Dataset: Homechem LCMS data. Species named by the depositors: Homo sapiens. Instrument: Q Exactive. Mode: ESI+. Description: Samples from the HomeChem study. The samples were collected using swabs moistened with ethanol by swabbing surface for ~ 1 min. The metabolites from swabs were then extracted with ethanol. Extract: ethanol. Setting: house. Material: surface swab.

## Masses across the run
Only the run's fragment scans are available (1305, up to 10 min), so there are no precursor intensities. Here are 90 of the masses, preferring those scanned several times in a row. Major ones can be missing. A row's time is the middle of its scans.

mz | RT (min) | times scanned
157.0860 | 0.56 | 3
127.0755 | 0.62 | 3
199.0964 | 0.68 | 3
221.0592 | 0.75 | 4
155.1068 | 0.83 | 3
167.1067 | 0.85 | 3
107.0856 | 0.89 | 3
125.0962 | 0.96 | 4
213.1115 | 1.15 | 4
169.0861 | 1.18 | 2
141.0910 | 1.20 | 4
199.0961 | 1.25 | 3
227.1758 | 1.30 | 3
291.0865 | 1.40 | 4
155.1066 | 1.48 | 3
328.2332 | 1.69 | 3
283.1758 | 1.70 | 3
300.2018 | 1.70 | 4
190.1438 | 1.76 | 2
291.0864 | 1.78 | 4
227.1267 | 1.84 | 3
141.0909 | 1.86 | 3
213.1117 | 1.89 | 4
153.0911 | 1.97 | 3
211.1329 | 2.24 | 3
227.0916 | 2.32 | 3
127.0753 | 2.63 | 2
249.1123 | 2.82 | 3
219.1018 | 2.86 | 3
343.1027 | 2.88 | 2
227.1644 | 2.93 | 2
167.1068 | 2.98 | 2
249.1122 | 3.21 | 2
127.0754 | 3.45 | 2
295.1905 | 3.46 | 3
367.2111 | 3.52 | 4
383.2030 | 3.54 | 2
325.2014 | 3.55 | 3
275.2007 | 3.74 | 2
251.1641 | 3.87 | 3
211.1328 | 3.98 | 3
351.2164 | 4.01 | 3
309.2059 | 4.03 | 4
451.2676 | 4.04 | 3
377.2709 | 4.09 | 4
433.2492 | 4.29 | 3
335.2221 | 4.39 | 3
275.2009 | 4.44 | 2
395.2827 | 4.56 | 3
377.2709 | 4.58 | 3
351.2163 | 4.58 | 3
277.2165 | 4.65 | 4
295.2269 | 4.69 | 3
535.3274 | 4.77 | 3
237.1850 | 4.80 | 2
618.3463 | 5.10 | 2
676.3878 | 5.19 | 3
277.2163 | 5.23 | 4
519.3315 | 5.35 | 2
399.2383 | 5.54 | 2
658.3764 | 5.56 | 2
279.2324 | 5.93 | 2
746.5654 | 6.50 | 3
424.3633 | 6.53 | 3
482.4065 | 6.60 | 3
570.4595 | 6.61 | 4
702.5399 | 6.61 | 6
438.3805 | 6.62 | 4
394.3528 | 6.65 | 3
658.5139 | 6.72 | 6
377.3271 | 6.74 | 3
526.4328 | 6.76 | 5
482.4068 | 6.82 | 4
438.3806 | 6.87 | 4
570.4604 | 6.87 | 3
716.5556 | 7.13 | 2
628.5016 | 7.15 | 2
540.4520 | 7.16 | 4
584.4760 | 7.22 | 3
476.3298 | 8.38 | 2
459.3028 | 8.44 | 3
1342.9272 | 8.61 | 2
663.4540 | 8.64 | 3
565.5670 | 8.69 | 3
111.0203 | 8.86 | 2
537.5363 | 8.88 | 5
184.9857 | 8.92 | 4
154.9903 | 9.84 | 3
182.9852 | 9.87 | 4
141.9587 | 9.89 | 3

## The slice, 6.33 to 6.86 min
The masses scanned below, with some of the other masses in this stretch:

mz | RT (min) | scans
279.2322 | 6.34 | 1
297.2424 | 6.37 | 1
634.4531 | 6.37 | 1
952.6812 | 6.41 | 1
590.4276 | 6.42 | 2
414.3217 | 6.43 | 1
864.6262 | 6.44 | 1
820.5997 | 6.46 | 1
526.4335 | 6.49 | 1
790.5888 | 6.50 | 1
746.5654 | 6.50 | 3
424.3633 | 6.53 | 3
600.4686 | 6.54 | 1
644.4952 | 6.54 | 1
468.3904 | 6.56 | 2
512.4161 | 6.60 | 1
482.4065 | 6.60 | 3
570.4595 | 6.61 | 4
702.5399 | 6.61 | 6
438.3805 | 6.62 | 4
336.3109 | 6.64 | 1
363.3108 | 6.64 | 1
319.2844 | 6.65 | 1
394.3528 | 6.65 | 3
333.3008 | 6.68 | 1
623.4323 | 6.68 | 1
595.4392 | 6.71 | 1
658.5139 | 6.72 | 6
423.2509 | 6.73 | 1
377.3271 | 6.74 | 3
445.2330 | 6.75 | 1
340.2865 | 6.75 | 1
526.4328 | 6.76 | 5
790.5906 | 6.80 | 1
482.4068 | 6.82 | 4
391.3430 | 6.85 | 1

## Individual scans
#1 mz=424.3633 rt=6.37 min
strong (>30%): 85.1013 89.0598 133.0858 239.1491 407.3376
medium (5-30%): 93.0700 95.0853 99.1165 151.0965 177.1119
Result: [M+NH4]+ of C22H46O6; probably Laureth-5, CCCCCCCCCCCCOCCOCCOCCOCCOCCO or a near isomer. Class: Organooxygen compounds.
Fragment ions: 85.1013: C6H13+; 93.0700: C7H9+; 95.0853: C7H11+; 99.1165: C7H15+; 151.0965: C6H15O4+; 239.1491: C10H23O6+ (C12H27N lost); 407.3376: C22H47O6+ (NH3 lost)

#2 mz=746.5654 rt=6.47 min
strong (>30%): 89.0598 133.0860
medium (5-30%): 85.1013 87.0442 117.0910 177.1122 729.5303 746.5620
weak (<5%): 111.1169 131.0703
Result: [M+NH4]+ of C37H76O13; a weak lead is CCCCCCCCCCCCCOCCOCCOCCOCCOCCOCCOCCOCCOCCOCCOCCOCCO or something close to it.
Fragment ions: 85.1013: C6H13+; 87.0442: C4H7O2+; 89.0598: C4H9O2+; 111.1169: C8H15+; 117.0910: C6H13O2+; 131.0703: C6H11O3+; 133.0860: C6H13O3+; 177.1122: C8H17O4+; 746.5620: C37H80NO13+ precursor
Ranked candidates for C37H76O13 [M+NH4]+: CCCCCCCCCCCCCOCCOCCOCCOCCOCCOCCOCCOCCOCCOCCOCCOCCO, p=0.37; CC(C)CCCCCCCCCCOCCOCCOCCOCCOCCOCCOCCOCCOCCOCCOCCOCCO, p=0.04; none of these, p=0.59

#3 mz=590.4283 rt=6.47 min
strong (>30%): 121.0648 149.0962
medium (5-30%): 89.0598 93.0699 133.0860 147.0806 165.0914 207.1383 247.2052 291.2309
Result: Likely formula C31H56O9 ([M+NH4]+, ion C31H60NO9+).
Fragment ions: 93.0699: C7H9+; 121.0648: C8H9O+; 147.0806: C10H11O+; 149.0962: C10H13O+; 165.0914: C10H13O2+; 207.1383: C13H19O2+; 247.2052: C17H27O+
Ranked candidates for C31H56O9 [M+NH4]+: CCCCCCCCCc1ccc(OCCOCCOCCOCCOCCOCCOCCOCCO)cc1, p=0.27; CCCCCCCCCc1ccccc1OCCOCCOCCOCCOCCOCCOCCOCCO, p=0.05; CCCCCCC(C)(C)c1ccc(OCCOCCOCCOCCOCCOCCOCCOCCO)cc1, p=0.04; none of these, p=0.64

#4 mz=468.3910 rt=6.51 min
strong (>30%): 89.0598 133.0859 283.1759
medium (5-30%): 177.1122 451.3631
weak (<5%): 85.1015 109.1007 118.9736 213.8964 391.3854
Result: Likely formula C24H50O7 ([M+NH4]+, ion C24H54NO7+). Class: Organooxygen compounds.
Fragment ions: 85.1015: C6H13+; 283.1759: C12H27O7+ (C12H27N lost); 451.3631: C24H51O7+ (NH3 lost)
Ranked candidates for C24H50O7 [M+NH4]+: Hexaethylene glycol monododecyl ether, CCCCCCCCCCCCOCCOCCOCCOCCOCCOCCO, p=0.38; CCCCCCCCCCC(C)OCCOCCOCCOCCOCCOCCO (in silico), p=0.05; none of these, p=0.57

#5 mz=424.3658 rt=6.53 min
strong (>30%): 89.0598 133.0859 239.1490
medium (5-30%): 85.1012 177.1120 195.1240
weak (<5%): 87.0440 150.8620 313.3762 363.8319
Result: [M+NH4]+ of C22H46O6; probably Laureth-5, CCCCCCCCCCCCOCCOCCOCCOCCOCCO or a near isomer. Class: Organooxygen compounds.
Fragment ions: 85.1012: C6H13+; 239.1490: C10H23O6+ (C12H27N lost)

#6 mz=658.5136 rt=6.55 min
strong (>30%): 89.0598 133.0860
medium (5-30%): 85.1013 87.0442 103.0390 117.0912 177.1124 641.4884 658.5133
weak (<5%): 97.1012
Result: [M+NH4]+ of C33H68O11; a weak lead is C13-Alcohol-10-ethoxylate, CCCCCCCCCCCCCOCCOCCOCCOCCOCCOCCOCCOCCOCCOCCO or something close to it. Class: Organooxygen compounds.
Fragment ions: 85.1013: C6H13+; 87.0442: C4H7O2+; 89.0598: C4H9O2+; 97.1012: C7H13+; 103.0390: C4H7O3+; 117.0912: C6H13O2+; 133.0860: C6H13O3+; 177.1124: C8H17O4+; 658.5133: C33H72NO11+ precursor
Ranked candidates for C33H68O11 [M+NH4]+: C13-Alcohol-10-ethoxylate, CCCCCCCCCCCCCOCCOCCOCCOCCOCCOCCOCCOCCOCCOCCO, p=0.41; CC(C)CCCCCCCCCCOCCOCCOCCOCCOCCOCCOCCOCCOCCOCCO, p=0.05; none of these, p=0.54

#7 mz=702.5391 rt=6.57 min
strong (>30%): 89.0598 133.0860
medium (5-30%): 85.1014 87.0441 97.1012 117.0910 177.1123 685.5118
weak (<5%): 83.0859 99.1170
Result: Likely formula C35H72O12 ([M+NH4]+, ion C35H76NO12+).
Fragment ions: 83.0859: C6H11+; 85.1014: C6H13+; 87.0441: C4H7O2+; 89.0598: C4H9O2+; 97.1012: C7H13+; 99.1170: C7H15+; 117.0910: C6H13O2+; 133.0860: C6H13O3+; 177.1123: C8H17O4+; 685.5118: C35H73O12+ (NH3 lost)
Ranked candidates for C35H72O12 [M+NH4]+: CCCCCCCCCCCCCOCCOCCOCCOCCOCCOCCOCCOCCOCCOCCOCCO, p=0.47; CC(C)CCCCCCCCCCOCCOCCOCCOCCOCCOCCOCCOCCOCCOCCOCCO, p=0.04; none of these, p=0.49

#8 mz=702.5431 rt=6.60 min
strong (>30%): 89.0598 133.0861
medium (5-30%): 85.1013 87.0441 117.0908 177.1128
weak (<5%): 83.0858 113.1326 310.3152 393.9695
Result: Low-mass fragments fit 133.0861 C6H13O3+, 117.0908 C6H13O2+, 89.0598 C4H9O2+, 87.0441 C4H7O2+, 85.1013 C6H13+. Often a marker: 133.0861 (polyethylene glycol unit), 89.0598 (polyethylene glycol unit); isomers are possible. Formula: undetermined. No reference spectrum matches.

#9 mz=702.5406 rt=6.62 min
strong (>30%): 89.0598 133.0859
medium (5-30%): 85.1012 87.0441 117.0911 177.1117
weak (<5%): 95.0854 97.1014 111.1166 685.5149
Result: Low-mass fragments fit 133.0859 C6H13O3+, 117.0911 C6H13O2+, 89.0598 C4H9O2+, 87.0441 C4H7O2+, 85.1012 C6H13+. Often a marker: 133.0859 (polyethylene glycol unit), 89.0598 (polyethylene glycol unit); isomers are possible. Formula: undetermined. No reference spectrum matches.

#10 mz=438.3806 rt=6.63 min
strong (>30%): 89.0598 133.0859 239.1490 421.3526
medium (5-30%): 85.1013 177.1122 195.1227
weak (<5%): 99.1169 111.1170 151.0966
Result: Ion formula probably C23H52NO6+. This scan alone may not settle the call.
Fragment ions: 85.1013: C6H13+; 151.0966: C6H15O4+; 195.1227: C8H19O5+; 239.1490: C10H23O6+ (C13H29N lost); 421.3526: C23H49O6+ (NH3 lost)
Ranked candidates for C23H48O6 [M+NH4]+: 2-[2-[2-[2-(2-tridecoxyethoxy)ethoxy]ethoxy]ethoxy]ethanol, CCCCCCCCCCCCCOCCOCCOCCOCCOCCO, p=0.19; none of these, p=0.81

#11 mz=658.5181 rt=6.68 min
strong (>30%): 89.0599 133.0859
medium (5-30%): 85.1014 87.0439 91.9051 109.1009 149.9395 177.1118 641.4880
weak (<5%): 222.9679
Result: Low-mass fragments fit 133.0859 C6H13O3+, 109.1009 C8H13+, 89.0599 C4H9O2+, 87.0439 C4H7O2+, 85.1014 C6H13+. Often a marker: 133.0859 (polyethylene glycol unit), 89.0599 (polyethylene glycol unit); isomers are possible. Formula: undetermined. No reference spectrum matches.

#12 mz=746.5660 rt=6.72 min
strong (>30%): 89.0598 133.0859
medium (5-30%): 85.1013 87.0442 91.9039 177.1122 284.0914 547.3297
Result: Likely formula C37H76O13 ([M+NH4]+, ion C37H80NO13+). Class: Organooxygen compounds.
Fragment ions: 85.1013: C6H13+; 87.0442: C4H7O2+; 89.0598: C4H9O2+; 133.0859: C6H13O3+; 177.1122: C8H17O4+
Ranked candidates for C37H76O13 [M+NH4]+: CCCCCCCCCCCCCOCCOCCOCCOCCOCCOCCOCCOCCOCCOCCOCCOCCO, p=0.46; CC(C)CCCCCCCCCCOCCOCCOCCOCCOCCOCCOCCOCCOCCOCCOCCOCCO, p=0.04; none of these, p=0.50

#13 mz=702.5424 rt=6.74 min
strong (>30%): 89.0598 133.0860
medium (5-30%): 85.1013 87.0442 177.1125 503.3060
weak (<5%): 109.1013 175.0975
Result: Low-mass fragments fit 133.0860 C6H13O3+, 89.0598 C4H9O2+, 87.0442 C4H7O2+, 85.1013 C6H13+. Often a marker: 133.0860 (polyethylene glycol unit), 89.0598 (polyethylene glycol unit); isomers are possible. Formula: undetermined. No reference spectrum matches.

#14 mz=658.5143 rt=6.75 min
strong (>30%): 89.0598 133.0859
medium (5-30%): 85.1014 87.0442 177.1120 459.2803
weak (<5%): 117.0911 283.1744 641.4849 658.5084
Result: Low-mass fragments fit 133.0859 C6H13O3+, 89.0598 C4H9O2+, 87.0442 C4H7O2+, 85.1014 C6H13+. Often a marker: 133.0859 (polyethylene glycol unit), 89.0598 (polyethylene glycol unit); isomers are possible. Formula: undetermined. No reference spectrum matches.

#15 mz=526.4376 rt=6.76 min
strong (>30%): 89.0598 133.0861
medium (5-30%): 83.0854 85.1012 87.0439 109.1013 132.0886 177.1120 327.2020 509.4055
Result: Low-mass fragments fit 133.0861 C6H13O3+, 109.1013 C8H13+, 89.0598 C4H9O2+, 87.0439 C4H7O2+, 85.1012 C6H13+, 83.0854 C6H11+. Often a marker: 133.0861 (polyethylene glycol unit), 89.0598 (polyethylene glycol unit); isomers are possible. Formula: undetermined. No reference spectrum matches.

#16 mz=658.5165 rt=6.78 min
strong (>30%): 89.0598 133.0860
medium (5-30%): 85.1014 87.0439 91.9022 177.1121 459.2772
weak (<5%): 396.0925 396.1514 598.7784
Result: Low-mass fragments fit 133.0860 C6H13O3+, 89.0598 C4H9O2+, 87.0439 C4H7O2+, 85.1014 C6H13+. Often a marker: 133.0860 (polyethylene glycol unit), 89.0598 (polyethylene glycol unit); isomers are possible. Formula: undetermined. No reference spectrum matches.

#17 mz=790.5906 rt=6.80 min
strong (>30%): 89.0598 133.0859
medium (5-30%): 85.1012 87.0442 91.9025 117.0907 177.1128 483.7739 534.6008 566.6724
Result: Likely formula C39H80O14 ([M+NH4]+, ion C39H84NO14+).
Fragment ions: 85.1012: C6H13+; 87.0442: C4H7O2+; 89.0598: C4H9O2+; 117.0907: C6H13O2+; 133.0859: C6H13O3+; 177.1128: C8H17O4+
Ranked candidates for C39H80O14 [M+NH4]+: CCCCCCCCCCCCCOCCOCCOCCOCCOCCOCCOCCOCCOCCOCCOCCOCCOCCO, p=0.45; CC(C)CCCCCCCCCCOCCOCCOCCOCCOCCOCCOCCOCCOCCOCCOCCOCCOCCO, p=0.05; none of these, p=0.50

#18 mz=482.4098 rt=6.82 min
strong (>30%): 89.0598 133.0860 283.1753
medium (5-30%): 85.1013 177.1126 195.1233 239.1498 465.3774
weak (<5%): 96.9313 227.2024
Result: Low-mass fragments fit 133.0860 C6H13O3+, 89.0598 C4H9O2+, 85.1013 C6H13+. Often a marker: 133.0860 (polyethylene glycol unit), 89.0598 (polyethylene glycol unit); isomers are possible. Formula: undetermined. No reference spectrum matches.

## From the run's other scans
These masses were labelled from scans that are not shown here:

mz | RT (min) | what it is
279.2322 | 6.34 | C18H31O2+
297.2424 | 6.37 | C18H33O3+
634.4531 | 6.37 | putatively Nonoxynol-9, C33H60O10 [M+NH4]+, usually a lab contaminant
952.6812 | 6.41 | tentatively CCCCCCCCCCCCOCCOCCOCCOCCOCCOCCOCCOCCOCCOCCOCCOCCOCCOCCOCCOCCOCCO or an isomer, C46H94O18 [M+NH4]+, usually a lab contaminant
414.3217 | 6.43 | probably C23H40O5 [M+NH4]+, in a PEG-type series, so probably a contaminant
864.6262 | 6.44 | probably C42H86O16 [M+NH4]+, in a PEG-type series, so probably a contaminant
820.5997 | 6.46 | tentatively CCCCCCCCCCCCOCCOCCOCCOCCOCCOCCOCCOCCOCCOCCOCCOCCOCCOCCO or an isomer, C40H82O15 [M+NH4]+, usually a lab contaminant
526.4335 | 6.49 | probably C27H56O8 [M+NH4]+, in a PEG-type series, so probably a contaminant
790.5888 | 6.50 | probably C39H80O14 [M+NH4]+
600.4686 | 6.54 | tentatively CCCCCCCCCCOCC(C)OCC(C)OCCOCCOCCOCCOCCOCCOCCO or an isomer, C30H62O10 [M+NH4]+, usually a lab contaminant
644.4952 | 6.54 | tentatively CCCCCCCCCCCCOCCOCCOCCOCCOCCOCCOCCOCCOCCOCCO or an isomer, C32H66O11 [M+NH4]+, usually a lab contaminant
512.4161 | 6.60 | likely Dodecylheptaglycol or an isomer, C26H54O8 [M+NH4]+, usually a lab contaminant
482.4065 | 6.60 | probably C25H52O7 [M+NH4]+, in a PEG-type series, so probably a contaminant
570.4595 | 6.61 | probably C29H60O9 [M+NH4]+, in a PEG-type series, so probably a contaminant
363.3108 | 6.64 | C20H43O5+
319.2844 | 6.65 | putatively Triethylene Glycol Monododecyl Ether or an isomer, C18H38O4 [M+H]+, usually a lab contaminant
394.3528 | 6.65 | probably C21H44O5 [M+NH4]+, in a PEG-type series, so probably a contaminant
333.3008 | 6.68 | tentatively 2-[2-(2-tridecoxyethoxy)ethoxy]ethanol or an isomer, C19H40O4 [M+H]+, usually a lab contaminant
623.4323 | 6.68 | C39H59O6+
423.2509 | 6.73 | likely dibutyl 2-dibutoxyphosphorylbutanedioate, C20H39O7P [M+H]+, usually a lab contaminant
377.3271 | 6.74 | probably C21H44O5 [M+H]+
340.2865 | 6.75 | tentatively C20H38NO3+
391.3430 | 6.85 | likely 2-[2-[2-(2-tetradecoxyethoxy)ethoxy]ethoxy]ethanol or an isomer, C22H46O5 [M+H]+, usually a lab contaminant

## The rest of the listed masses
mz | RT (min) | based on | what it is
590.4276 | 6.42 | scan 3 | probably C31H56O9 [M+NH4]+, in a PEG-type series, so probably a contaminant
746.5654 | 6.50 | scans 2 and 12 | tentatively CCCCCCCCCCCCCOCCOCCOCCOCCOCCOCCOCCOCCOCCOCCOCCOCCO or an isomer, C37H76O13 [M+NH4]+, usually a lab contaminant
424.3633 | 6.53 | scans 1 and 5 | likely Laureth-5 or an isomer, C22H46O6 [M+NH4]+, usually a lab contaminant
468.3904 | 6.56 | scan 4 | probably C24H50O7 [M+NH4]+, in a PEG-type series, so probably a contaminant
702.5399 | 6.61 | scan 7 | probably C35H72O12 [M+NH4]+
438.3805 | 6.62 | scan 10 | tentatively C23H52NO6+, in a PEG-type series, so probably a contaminant
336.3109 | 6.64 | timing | probably [M+NH4]+ of the molecule that gives 319.2844 (putatively Triethylene Glycol Monododecyl Ether or an isomer), usually a lab contaminant
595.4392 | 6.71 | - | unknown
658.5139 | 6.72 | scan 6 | tentatively C13-Alcohol-10-ethoxylate or an isomer, C33H68O11 [M+NH4]+, usually a lab contaminant
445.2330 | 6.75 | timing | probably [M+Na]+ of the molecule that gives 423.2509 (likely dibutyl 2-dibutoxyphosphorylbutanedioate), usually a lab contaminant
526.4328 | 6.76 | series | probably a PEG-type polymer or detergent, in a series with steps of C2H4O
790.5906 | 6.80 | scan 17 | probably C39H80O14 [M+NH4]+
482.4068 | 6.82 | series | probably a PEG-type polymer or detergent, in a series with steps of C2H4O

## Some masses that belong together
- At 6.65 min, 2 masses probably come from one molecule, putatively Triethylene Glycol Monododecyl Ether or an isomer (C18H38O4), usually a lab contaminant: 319.2844 [M+H]+ and 336.3109 [M+NH4]+.
- At 6.73 min, 2 masses probably come from one molecule, likely dibutyl 2-dibutoxyphosphorylbutanedioate (C20H39O7P), usually a lab contaminant: 423.2509 [M+H]+ and 445.2330 [M+Na]+.